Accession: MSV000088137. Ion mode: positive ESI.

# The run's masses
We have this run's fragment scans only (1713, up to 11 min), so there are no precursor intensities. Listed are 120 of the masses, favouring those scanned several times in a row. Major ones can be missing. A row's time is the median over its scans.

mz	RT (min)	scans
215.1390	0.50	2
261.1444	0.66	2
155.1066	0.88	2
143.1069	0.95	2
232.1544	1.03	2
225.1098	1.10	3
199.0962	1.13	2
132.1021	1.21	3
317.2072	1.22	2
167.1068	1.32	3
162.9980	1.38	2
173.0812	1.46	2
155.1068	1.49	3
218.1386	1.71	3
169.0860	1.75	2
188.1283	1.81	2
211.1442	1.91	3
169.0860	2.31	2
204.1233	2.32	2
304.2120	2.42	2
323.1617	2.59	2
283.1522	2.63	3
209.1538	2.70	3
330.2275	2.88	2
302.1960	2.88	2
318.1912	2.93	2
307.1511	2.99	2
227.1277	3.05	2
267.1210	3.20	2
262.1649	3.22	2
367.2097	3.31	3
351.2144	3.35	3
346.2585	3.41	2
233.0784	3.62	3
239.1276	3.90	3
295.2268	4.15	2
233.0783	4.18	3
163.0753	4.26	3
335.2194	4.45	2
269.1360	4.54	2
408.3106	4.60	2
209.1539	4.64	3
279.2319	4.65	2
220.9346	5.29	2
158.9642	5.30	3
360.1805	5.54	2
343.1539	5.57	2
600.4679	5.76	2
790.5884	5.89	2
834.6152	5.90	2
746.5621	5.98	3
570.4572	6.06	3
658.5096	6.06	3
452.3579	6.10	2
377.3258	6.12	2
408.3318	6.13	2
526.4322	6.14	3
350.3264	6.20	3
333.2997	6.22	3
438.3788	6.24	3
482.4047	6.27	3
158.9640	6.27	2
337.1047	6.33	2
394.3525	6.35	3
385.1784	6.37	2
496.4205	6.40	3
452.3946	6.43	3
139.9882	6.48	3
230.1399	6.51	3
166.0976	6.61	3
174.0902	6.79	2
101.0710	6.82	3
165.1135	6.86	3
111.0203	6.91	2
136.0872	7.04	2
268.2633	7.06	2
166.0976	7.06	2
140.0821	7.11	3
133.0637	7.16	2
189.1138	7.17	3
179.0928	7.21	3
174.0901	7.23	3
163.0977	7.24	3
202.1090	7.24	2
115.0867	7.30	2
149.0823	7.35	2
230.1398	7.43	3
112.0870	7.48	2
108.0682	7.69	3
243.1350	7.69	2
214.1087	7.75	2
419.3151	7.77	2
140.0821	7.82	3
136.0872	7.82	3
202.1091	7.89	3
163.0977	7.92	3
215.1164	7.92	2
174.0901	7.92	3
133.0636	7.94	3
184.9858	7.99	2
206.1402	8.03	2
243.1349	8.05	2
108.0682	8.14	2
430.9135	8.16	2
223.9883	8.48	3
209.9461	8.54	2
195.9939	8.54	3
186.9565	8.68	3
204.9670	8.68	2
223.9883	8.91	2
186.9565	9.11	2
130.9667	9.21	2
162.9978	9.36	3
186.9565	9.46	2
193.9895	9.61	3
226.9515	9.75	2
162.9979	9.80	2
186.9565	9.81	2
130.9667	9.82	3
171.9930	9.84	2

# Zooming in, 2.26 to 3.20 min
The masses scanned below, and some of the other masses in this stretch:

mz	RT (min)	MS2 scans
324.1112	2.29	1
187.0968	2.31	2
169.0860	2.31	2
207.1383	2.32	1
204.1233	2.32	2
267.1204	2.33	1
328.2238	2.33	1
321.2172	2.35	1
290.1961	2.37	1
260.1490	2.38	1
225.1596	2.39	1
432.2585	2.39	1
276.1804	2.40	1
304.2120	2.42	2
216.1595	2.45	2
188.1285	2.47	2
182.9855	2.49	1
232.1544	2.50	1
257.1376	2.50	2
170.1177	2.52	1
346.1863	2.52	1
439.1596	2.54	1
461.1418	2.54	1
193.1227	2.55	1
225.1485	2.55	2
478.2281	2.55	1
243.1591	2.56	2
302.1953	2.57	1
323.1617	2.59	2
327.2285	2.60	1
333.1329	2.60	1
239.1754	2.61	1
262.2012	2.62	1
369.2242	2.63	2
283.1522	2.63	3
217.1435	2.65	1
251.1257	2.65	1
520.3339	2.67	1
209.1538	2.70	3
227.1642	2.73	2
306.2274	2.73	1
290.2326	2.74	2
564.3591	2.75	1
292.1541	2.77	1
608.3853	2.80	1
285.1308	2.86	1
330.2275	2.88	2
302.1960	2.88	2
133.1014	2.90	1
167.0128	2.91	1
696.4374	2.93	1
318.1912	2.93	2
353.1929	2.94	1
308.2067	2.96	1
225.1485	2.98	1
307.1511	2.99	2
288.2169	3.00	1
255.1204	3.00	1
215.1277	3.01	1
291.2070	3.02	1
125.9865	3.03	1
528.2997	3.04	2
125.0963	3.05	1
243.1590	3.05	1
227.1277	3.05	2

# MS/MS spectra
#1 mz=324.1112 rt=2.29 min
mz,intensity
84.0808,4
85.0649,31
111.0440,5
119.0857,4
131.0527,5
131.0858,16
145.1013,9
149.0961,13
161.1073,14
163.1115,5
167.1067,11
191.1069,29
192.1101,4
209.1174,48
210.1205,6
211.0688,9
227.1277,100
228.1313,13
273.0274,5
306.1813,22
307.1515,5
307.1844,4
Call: [M+NH4]+ of C12H18O7S; best candidate, uncertain: Sulfo jasmonate, O=C(O)CC1CCC(=O)C1CC=CCCOS(=O)(=O)O. (p = 0.61).
Assigned peaks:
- 85.0649 = C5H9O+
- 111.0440 = C6H7O2+
- 119.0857 = C9H11+
- 131.0527 = C6H11OS+
- 131.0858 = C10H11+
- 145.1013 = C11H13+
- 149.0961 = C10H13O+
- 163.1115 = C11H15O+
- 167.1067 = C10H15O2+
- 227.1277 = C12H19O4+ loss of H3NO3S
Ranked candidates for C12H18O7S [M+NH4]+:
- Sulfo jasmonate, O=C(O)CC1CCC(=O)C1CC=CCCOS(=O)(=O)O 0.61
- CC(C=CCC1C(=O)CCC1CC(=O)O)OS(=O)(=O)O 0.10
- something else 0.29

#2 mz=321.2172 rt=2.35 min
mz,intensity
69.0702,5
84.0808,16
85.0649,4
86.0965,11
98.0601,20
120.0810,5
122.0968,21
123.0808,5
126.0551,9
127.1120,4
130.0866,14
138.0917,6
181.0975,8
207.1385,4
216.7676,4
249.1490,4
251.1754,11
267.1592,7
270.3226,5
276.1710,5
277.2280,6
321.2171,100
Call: Best ion formula, uncertain: C18H29N2O3+. (p = 0.61).
Assigned peaks:
- 69.0702 = C5H9+
- 84.0808 = C5H10N+
- 85.0649 = C5H9O+
- 86.0965 = C5H12N+
- 98.0601 = C5H8NO+
- 120.0810 = C8H10N+
- 122.0968 = C8H12N+
- 123.0808 = C8H11O+
- 126.0551 = C6H8NO2+
- 127.1120 = C8H15O+
- 130.0866 = C6H12NO2+
- 138.0917 = C8H12NO+
- 181.0975 = C9H13N2O2+
- 207.1385 = C13H19O2+
- 249.1490 = C15H21O3+ loss of C3H8N2
- 251.1754 = C14H23N2O2+ loss of C4H6O
- 277.2280 = C17H29N2O+ loss of CO2
- 321.2171 = precursor

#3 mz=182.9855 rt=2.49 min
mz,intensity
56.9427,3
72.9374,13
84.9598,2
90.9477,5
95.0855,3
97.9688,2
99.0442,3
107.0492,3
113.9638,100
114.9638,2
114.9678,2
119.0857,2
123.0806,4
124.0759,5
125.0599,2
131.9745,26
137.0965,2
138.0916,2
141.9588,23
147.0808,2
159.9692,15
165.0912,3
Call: Reads as inorganic or metal-containing ion. (p = 0.80)

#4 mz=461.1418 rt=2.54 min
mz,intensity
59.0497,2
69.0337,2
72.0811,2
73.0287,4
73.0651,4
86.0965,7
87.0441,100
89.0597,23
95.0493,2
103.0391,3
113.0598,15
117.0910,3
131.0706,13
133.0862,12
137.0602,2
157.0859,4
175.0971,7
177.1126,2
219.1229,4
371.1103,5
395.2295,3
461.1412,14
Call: Likely formula C21H26O10 ([M+Na]+, ion C21H26NaO10+). This ion alone may not settle the call. (p = 0.84).
Assigned peaks:
- 73.0651 = C4H9O+
- 87.0441 = C4H7O2+
- 89.0597 = C4H9O2+
- 113.0598 = C6H9O2+
- 131.0706 = C6H11O3+
- 133.0862 = C6H13O3+
- 157.0859 = C8H13O3+
- 175.0971 = C8H15O4+
- 219.1229 = C10H19O5+
- 371.1103 = C18H20NaO7+ loss of C3H6O3
- 461.1412 = precursor

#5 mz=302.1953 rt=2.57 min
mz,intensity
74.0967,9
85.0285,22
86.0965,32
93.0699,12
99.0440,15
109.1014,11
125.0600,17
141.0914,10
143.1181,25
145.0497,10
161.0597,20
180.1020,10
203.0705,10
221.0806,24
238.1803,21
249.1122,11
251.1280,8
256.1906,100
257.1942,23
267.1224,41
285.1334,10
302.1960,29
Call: Best ion formula, uncertain: C15H28NO5+. (p = 0.78).
Assigned peaks:
- 74.0967 = C4H12N+
- 85.0285 = C4H5O2+
- 86.0965 = C5H12N+
- 93.0699 = C7H9+
- 99.0440 = C5H7O2+
- 109.1014 = C8H13+
- 125.0600 = C7H9O2+
- 141.0914 = C8H13O2+
- 145.0497 = C6H9O4+
- 161.0597 = C10H9O2+
- 238.1803 = C14H24NO2+ loss of CH2O2 + H2O
- 256.1906 = C14H26NO3+ loss of CH2O2
- 302.1960 = precursor

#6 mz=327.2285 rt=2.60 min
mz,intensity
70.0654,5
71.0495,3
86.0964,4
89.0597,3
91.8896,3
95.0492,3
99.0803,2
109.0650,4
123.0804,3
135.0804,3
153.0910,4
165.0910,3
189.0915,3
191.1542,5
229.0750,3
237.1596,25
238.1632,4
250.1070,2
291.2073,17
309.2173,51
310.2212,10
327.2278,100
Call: Losses from the precursor: H2O to 309.2173, 2 H2O to 291.2073. Ranked ion formulas (unconfirmed): C17H31N2O4+, score 0.81. The first would be C17H30N2O4 as [M+H]+. If C17H31N2O4+: assigned ions: 309.2173 C17H29N2O3+, 291.2073 C17H27N2O2+, 237.1596 C13H21N2O2+, 191.1542 C12H19N2+, 165.0910 C10H13O2+, 153.0910 C9H13O2+, 135.0804 C9H11O+, 123.0804 C8H11O+, 109.0650 C7H9O+, 99.0803 C6H11O+, 95.0492 C6H7O+, 86.0964 C5H12N+, 71.0495 C4H7O+, 70.0654 C4H8N+.

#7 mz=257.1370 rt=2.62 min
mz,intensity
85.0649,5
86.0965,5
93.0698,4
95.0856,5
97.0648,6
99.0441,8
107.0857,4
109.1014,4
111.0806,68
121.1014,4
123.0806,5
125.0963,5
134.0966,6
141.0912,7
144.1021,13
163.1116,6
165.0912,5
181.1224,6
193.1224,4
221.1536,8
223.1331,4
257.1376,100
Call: Best ion formula, uncertain: C11H22NaO5+. This ion alone may not settle the call. (p = 0.64).
Assigned peaks:
- 85.0649 = C5H9O+
- 93.0698 = C7H9+
- 95.0856 = C7H11+
- 97.0648 = C6H9O+
- 99.0441 = C5H7O2+
- 107.0857 = C8H11+
- 109.1014 = C8H13+
- 111.0806 = C7H11O+
- 121.1014 = C9H13+
- 123.0806 = C8H11O+
- 125.0963 = C8H13O+
- 141.0912 = C8H13O2+
- 163.1116 = C11H15O+
- 165.0912 = C10H13O2+
- 181.1224 = C11H17O2+
- 257.1376 = precursor

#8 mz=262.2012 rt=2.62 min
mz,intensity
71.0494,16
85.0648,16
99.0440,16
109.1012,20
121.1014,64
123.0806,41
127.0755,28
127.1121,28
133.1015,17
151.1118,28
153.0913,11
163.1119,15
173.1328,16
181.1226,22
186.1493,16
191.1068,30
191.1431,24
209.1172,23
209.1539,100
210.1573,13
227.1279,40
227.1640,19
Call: Likely formula C13H24O4 ([M+NH4]+, ion C13H28NO4+). (p = 0.88).
Assigned peaks:
- 71.0494 = C4H7O+
- 85.0648 = C5H9O+
- 99.0440 = C5H7O2+
- 109.1012 = C8H13+
- 121.1014 = C9H13+
- 123.0806 = C8H11O+
- 127.0755 = C7H11O2+
- 127.1121 = C8H15O+
- 133.1015 = C10H13+
- 151.1118 = C10H15O+
- 163.1119 = C11H15O+
- 173.1328 = C13H17+
- 181.1226 = C11H17O2+
- 186.1493 = C10H20NO2+ loss of C3H8O2
- 191.1431 = C13H19O+
- 209.1539 = C13H21O2+ loss of 2 H2O + NH3
- 227.1640 = C13H23O3+ loss of H2O + NH3

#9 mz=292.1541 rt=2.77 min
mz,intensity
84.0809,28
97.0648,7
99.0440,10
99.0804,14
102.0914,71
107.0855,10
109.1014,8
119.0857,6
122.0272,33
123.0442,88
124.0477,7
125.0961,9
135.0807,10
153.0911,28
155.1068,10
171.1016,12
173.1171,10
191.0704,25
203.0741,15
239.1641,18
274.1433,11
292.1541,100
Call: Best ion formula, uncertain: C16H22NO4+. This ion alone may not settle the call. (p = 0.51).
Assigned peaks:
- 84.0809 = C5H10N+
- 97.0648 = C6H9O+
- 99.0440 = C5H7O2+
- 99.0804 = C6H11O+
- 102.0914 = C5H12NO+
- 107.0855 = C8H11+
- 109.1014 = C8H13+
- 119.0857 = C9H11+
- 123.0442 = C7H7O2+
- 125.0961 = C8H13O+
- 135.0807 = C9H11O+
- 153.0911 = C9H13O2+
- 155.1068 = C9H15O2+
- 171.1016 = C9H15O3+
- 173.1171 = C9H17O3+
- 191.0704 = C11H11O3+
- 274.1433 = C16H20NO3+ loss of H2O
- 292.1541 = precursor

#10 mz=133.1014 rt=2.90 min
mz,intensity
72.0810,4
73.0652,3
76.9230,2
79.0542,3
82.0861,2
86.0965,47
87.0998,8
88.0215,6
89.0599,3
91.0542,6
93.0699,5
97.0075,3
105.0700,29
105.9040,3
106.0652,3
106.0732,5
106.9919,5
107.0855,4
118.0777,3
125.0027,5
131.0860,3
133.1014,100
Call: Losses from the precursor: C2H4 to 105.0700, C3H6 to 91.0542. Small ions: 131.0860 C10H11+, 107.0855 C8H11+, 105.0700 C8H9+, 93.0699 C7H9+, 91.0542 C7H7+, 79.0542 C6H7+.

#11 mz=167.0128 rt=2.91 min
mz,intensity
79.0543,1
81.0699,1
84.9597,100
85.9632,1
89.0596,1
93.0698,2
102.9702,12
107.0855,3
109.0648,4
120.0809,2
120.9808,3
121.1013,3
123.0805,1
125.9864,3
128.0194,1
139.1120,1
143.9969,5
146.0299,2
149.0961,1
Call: Reads as inorganic or metal-containing ion. (p = 0.80)

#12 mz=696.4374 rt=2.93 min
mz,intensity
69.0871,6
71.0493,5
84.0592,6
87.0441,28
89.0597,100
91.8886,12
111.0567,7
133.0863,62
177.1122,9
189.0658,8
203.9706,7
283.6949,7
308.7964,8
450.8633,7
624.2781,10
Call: [M+NH4]+ of C30H62O16, probably HO-PEG15-OH, OCCOCCOCCOCCOCCOCCOCCOCCOCCOCCOCCOCCOCCOCCOCCO. (p = 0.85).
Assigned peaks:
- 71.0493 = C4H7O+
- 87.0441 = C4H7O2+
- 89.0597 = C4H9O2+
- 133.0863 = C6H13O3+
- 177.1122 = C8H17O4+
Ranked candidates for C30H62O16 [M+NH4]+:
- HO-PEG15-OH, OCCOCCOCCOCCOCCOCCOCCOCCOCCOCCOCCOCCOCCOCCOCCO 0.85
- something else 0.15

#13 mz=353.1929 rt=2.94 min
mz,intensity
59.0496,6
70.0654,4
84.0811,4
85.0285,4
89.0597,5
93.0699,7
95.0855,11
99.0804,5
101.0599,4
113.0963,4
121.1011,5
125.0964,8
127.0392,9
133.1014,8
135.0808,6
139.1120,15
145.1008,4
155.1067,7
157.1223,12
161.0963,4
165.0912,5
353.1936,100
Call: Ranked ion formulas (unconfirmed): C14H29N2O8+, score 0.56. The first would be C14H28N2O8 as [M+H]+. If C14H29N2O8+: assigned ions: 165.0912 C10H13O2+, 161.0963 C11H13O+, 157.1223 C9H17O2+, 155.1067 C9H15O2+, 145.1008 C11H13+, 139.1120 C9H15O+, 135.0808 C9H11O+, 133.1014 C10H13+, 127.0392 C6H7O3+, 125.0964 C8H13O+, 121.1011 C9H13+, 113.0963 C7H13O+, 101.0599 C5H9O2+, 99.0804 C6H11O+, 95.0855 C7H11+, 93.0699 C7H9+, 89.0597 C4H9O2+, 85.0285 C4H5O2+, 84.0811 C5H10N+, 70.0654 C4H8N+, 59.0496 C3H7O+.

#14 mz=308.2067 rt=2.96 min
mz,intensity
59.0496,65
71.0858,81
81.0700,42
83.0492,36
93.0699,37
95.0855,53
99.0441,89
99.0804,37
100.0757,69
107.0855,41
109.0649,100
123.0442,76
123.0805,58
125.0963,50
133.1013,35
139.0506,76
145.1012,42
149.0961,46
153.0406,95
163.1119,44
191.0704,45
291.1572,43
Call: Best ion formula, uncertain: C14H30NO6+. A better scan would help confirm this. (p = 0.78).
Assigned peaks:
- 59.0496 = C3H7O+
- 71.0858 = C5H11+
- 81.0700 = C6H9+
- 83.0492 = C5H7O+
- 93.0699 = C7H9+
- 95.0855 = C7H11+
- 99.0441 = C5H7O2+
- 99.0804 = C6H11O+
- 100.0757 = C5H10NO+
- 107.0855 = C8H11+
- 109.0649 = C7H9O+
- 123.0442 = C7H7O2+
- 123.0805 = C8H11O+
- 125.0963 = C8H13O+
- 133.1013 = C10H13+
- 145.1012 = C11H13+
- 149.0961 = C10H13O+
- 163.1119 = C11H15O+

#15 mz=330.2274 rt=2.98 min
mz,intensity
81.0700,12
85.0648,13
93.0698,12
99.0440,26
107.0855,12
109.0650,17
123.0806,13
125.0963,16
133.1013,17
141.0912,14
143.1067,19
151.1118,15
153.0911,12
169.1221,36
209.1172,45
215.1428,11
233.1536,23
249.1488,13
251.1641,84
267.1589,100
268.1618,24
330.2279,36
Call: Likely formula C17H28O5 ([M+NH4]+, ion C17H32NO5+). (p = 0.83).
Assigned peaks:
- 81.0700 = C6H9+
- 85.0648 = C5H9O+
- 93.0698 = C7H9+
- 99.0440 = C5H7O2+
- 107.0855 = C8H11+
- 109.0650 = C7H9O+
- 123.0806 = C8H11O+
- 125.0963 = C8H13O+
- 133.1013 = C10H13+
- 141.0912 = C8H13O2+
- 143.1067 = C8H15O2+
- 151.1118 = C10H15O+
- 153.0911 = C9H13O2+
- 169.1221 = C10H17O2+
- 215.1428 = C15H19O+
- 233.1536 = C15H21O2+
- 249.1488 = C15H21O3+
- 251.1641 = C15H23O3+
- 267.1589 = C15H23O4+
- 330.2279 = precursor
Ranked candidates for C17H28O5 [M+NH4]+:
- Arteether, CCOC1OC2OC3(C)CCC4C(C)CCC(C1C)C24OO3 0.22
- something else 0.78

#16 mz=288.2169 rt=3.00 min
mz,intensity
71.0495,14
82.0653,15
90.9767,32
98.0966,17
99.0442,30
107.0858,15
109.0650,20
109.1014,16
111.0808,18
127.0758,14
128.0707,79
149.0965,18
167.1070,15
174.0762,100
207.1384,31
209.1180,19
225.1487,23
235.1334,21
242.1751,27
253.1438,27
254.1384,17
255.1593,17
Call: Best ion formula, uncertain: C15H30NO4+. (p = 0.56).
Assigned peaks:
- 71.0495 = C4H7O+
- 82.0653 = C5H8N+
- 98.0966 = C6H12N+
- 99.0442 = C5H7O2+
- 107.0858 = C8H11+
- 109.0650 = C7H9O+
- 109.1014 = C8H13+
- 111.0808 = C7H11O+
- 127.0758 = C7H11O2+
- 128.0707 = C6H10NO2+
- 149.0965 = C10H13O+
- 174.0762 = C7H12NO4+
- 207.1384 = C13H19O2+
- 225.1487 = C13H21O3+
- 242.1751 = C13H24NO3+ loss of C2H6O

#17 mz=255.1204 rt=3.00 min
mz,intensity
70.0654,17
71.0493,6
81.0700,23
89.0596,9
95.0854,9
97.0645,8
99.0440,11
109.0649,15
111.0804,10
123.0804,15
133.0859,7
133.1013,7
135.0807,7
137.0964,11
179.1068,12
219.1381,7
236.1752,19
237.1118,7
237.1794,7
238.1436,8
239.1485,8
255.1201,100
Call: Small ions: 133.0859 C6H13O3+, 111.0804 C7H11O+, 99.0440 C5H7O2+, 97.0645 C6H9O+, 95.0854 C7H11+, 89.0596 C4H9O2+, 81.0700 C6H9+, 71.0493 C4H7O+, 70.0654 C4H8N+.

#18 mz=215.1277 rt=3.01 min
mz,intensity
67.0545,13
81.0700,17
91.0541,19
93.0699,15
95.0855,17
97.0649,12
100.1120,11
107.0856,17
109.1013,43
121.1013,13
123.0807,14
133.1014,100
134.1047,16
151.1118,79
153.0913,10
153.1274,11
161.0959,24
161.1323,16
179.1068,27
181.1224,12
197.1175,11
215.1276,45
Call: Tentatively the lipid FA 11:2;O2 (C11H18O4, [M+H]+). (p = 0.58).
Assigned peaks:
- 67.0545 = C5H7+
- 81.0700 = C6H9+
- 91.0541 = C7H7+
- 93.0699 = C7H9+
- 95.0855 = C7H11+
- 97.0649 = C6H9O+
- 107.0856 = C8H11+
- 109.1013 = C8H13+
- 121.1013 = C9H13+ loss of C2H6O4
- 123.0807 = C8H11O+ loss of C3H8O3
- 133.1014 = C10H13+
- 151.1118 = C10H15O+ loss of CH2O2 + H2O
- 153.0913 = C9H13O2+ loss of C2H6O2
- 153.1274 = C10H17O+ loss of CH2O3
- 161.0959 = C11H13O+ loss of 3 H2O
- 179.1068 = C11H15O2+ loss of 2 H2O
- 197.1175 = C11H17O3+ loss of H2O
- 215.1276 = precursor

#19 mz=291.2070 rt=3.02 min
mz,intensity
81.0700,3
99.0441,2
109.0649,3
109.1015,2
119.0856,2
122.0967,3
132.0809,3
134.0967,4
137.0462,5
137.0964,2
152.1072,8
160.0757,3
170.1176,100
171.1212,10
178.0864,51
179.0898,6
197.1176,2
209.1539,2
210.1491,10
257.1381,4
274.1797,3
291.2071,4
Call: Best ion formula, uncertain: C17H27N2O2+. A better scan would help confirm this. (p = 0.78).
Assigned peaks:
- 134.0967 = C9H12N+
- 152.1072 = C9H14NO+
- 170.1176 = C9H16NO2+
- 178.0864 = C10H12NO2+
- 210.1491 = C12H20NO2+ loss of C5H7N
- 291.2071 = precursor

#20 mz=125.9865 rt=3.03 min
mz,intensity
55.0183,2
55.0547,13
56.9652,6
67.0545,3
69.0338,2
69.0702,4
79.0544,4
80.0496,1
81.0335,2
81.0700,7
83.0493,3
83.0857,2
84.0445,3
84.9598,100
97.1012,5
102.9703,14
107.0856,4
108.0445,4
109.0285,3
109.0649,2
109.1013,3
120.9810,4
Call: Likely calcium adduct ion: CaC3H4NO2+. (p = 0.65)

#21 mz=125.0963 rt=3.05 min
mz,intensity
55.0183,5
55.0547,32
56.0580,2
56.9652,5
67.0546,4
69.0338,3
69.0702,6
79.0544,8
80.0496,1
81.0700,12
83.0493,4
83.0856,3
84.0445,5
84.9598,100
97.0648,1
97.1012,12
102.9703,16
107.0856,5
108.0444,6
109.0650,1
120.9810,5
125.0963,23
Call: Likely formula C8H12O ([M+H]+, ion C8H13O+). Some main peaks are unassigned, so the spectrum may be mixed.

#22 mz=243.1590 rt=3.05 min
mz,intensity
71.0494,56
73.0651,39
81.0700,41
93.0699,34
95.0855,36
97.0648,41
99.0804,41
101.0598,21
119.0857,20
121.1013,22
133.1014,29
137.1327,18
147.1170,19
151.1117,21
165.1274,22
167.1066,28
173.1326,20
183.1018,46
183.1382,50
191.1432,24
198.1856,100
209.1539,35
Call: Losses from the precursor: C2H4O2 to 183.1382. Small ions: 165.1274 C11H17O+, 151.1117 C10H15O+, 137.1327 C10H17+, 121.1013 C9H13+, 101.0598 C5H9O2+, 99.0804 C6H11O+, 97.0648 C6H9O+, 95.0855 C7H11+, 93.0699 C7H9+, 81.0700 C6H9+, 73.0651 C4H9O+, 71.0494 C4H7O+.

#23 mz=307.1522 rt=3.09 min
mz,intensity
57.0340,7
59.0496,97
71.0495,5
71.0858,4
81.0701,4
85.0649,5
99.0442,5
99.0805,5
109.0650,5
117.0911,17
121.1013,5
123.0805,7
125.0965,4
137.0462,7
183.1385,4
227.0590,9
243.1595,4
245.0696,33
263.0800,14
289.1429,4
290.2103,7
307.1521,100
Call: Best ion formula, uncertain: C15H24NaO5+. A better scan would help confirm this. (p = 0.73).
Assigned peaks:
- 57.0340 = C3H5O+
- 59.0496 = C3H7O+
- 71.0495 = C4H7O+
- 85.0649 = C5H9O+
- 99.0442 = C5H7O2+
- 99.0805 = C6H11O+
- 109.0650 = C7H9O+
- 117.0911 = C6H13O2+
- 121.1013 = C9H13+
- 123.0805 = C8H11O+
- 125.0965 = C8H13O+
- 243.1595 = C13H23O4+ loss of C2HNaO
- 307.1521 = precursor
Ranked candidates for C15H24O5 [M+Na]+:
- Dihydroartemisinin, CC1CCC2C(C)C(O)OC3OC4(C)CCC1C32OO4 0.14
- Merulin B, (rel)-, CC1(C)CCC(=O)C2(C)OOC3CC12CCC3(O)CO 0.04
- something else 0.82

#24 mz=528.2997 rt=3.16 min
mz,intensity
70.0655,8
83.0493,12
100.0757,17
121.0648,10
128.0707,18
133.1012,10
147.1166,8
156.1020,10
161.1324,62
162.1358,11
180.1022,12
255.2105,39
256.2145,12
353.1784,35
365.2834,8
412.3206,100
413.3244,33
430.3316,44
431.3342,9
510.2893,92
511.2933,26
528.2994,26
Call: Likely formula C27H45NO7S ([M+H]+, ion C27H46NO7S+). (p = 0.93).
Assigned peaks:
- 70.0655 = C4H8N+
- 83.0493 = C5H7O+
- 100.0757 = C5H10NO+
- 121.0648 = C8H9O+
- 128.0707 = C6H10NO2+
- 133.1012 = C10H13+
- 147.1166 = C11H15+
- 156.1020 = C8H14NO2+
- 161.1324 = C12H17+
- 180.1022 = C10H14NO2+
- 255.2105 = C19H27+
- 353.1784 = C19H29O4S+
- 365.2834 = C26H37O+
- 430.3316 = C27H44NO3+ loss of H2O4S
- 510.2893 = C27H44NO6S+ loss of H2O
- 528.2994 = precursor

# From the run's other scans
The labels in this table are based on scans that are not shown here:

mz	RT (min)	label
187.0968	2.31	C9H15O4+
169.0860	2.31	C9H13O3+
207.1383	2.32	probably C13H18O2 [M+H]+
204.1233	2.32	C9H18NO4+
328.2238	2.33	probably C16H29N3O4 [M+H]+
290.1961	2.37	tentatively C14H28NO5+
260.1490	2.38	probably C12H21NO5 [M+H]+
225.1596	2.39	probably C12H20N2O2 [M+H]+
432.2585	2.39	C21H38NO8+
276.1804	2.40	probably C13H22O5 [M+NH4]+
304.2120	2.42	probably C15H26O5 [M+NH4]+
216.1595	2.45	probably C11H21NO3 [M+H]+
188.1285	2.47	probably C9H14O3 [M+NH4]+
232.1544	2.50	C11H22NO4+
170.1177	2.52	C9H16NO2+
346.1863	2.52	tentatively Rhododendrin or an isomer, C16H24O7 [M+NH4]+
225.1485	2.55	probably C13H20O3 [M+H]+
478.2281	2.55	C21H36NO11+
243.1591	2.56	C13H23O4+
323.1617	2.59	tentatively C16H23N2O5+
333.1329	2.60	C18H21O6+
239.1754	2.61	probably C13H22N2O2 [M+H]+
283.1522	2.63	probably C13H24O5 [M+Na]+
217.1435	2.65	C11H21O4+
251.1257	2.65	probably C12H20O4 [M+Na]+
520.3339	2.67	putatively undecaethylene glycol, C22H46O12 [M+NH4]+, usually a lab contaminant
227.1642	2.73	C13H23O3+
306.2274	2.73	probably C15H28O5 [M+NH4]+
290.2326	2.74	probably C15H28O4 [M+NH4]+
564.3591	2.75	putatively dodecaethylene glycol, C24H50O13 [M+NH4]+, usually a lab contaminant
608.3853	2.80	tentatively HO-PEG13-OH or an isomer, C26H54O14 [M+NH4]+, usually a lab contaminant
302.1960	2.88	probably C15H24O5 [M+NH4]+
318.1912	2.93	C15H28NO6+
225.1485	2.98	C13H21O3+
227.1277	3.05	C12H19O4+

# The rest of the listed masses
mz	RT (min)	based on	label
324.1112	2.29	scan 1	tentatively Sulfo jasmonate, C12H18O7S [M+NH4]+
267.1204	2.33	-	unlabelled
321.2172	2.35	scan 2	tentatively C18H29N2O3+
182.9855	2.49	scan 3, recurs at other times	probably an inorganic or metal-containing ion (perhaps background, or a peak's tail)
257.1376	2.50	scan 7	tentatively C11H22NaO5+
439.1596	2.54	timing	probably [M+H]+ of the molecule that gives 461.1418 (C21H26O10)
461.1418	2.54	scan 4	probably C21H26O10 [M+Na]+
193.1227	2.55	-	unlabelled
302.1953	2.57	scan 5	tentatively C15H28NO5+
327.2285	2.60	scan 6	unlabelled
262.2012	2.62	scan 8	probably C13H24O4 [M+NH4]+
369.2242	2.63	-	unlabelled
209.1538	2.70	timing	probably [M+H-2H2O]+ of the molecule that gives 262.2012 (C13H24O4)
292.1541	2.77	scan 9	tentatively C16H22NO4+
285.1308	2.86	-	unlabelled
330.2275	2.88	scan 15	probably C17H28O5 [M+NH4]+
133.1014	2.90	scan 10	unlabelled
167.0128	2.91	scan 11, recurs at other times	probably an inorganic or metal-containing ion (perhaps background, or a peak's tail)
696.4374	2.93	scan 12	likely HO-PEG15-OH, C30H62O16 [M+NH4]+, usually a lab contaminant
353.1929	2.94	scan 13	unlabelled
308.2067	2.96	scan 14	tentatively C14H30NO6+
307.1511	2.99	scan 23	tentatively C15H24NaO5+
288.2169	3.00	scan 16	tentatively C15H30NO4+
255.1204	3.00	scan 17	unlabelled
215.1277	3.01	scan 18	tentatively FA 11:2;O2, C11H18O4 [M+H]+
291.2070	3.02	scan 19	tentatively C17H27N2O2+
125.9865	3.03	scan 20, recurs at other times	probably a calcium adduct ion (perhaps background, or a peak's tail)
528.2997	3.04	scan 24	probably C27H45NO7S [M+H]+
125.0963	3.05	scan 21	probably C8H12O [M+H]+ (the spectrum may be mixed)
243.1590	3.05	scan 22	unlabelled

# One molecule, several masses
- At 2.54 min, 2 masses probably come from one molecule, C21H26O10: 461.1418 [M+Na]+ and 439.1596 [M+H]+.
- At 2.62 min, 2 masses probably come from one molecule, C13H24O4: 262.2012 [M+NH4]+ and 209.1538 [M+H-2H2O]+.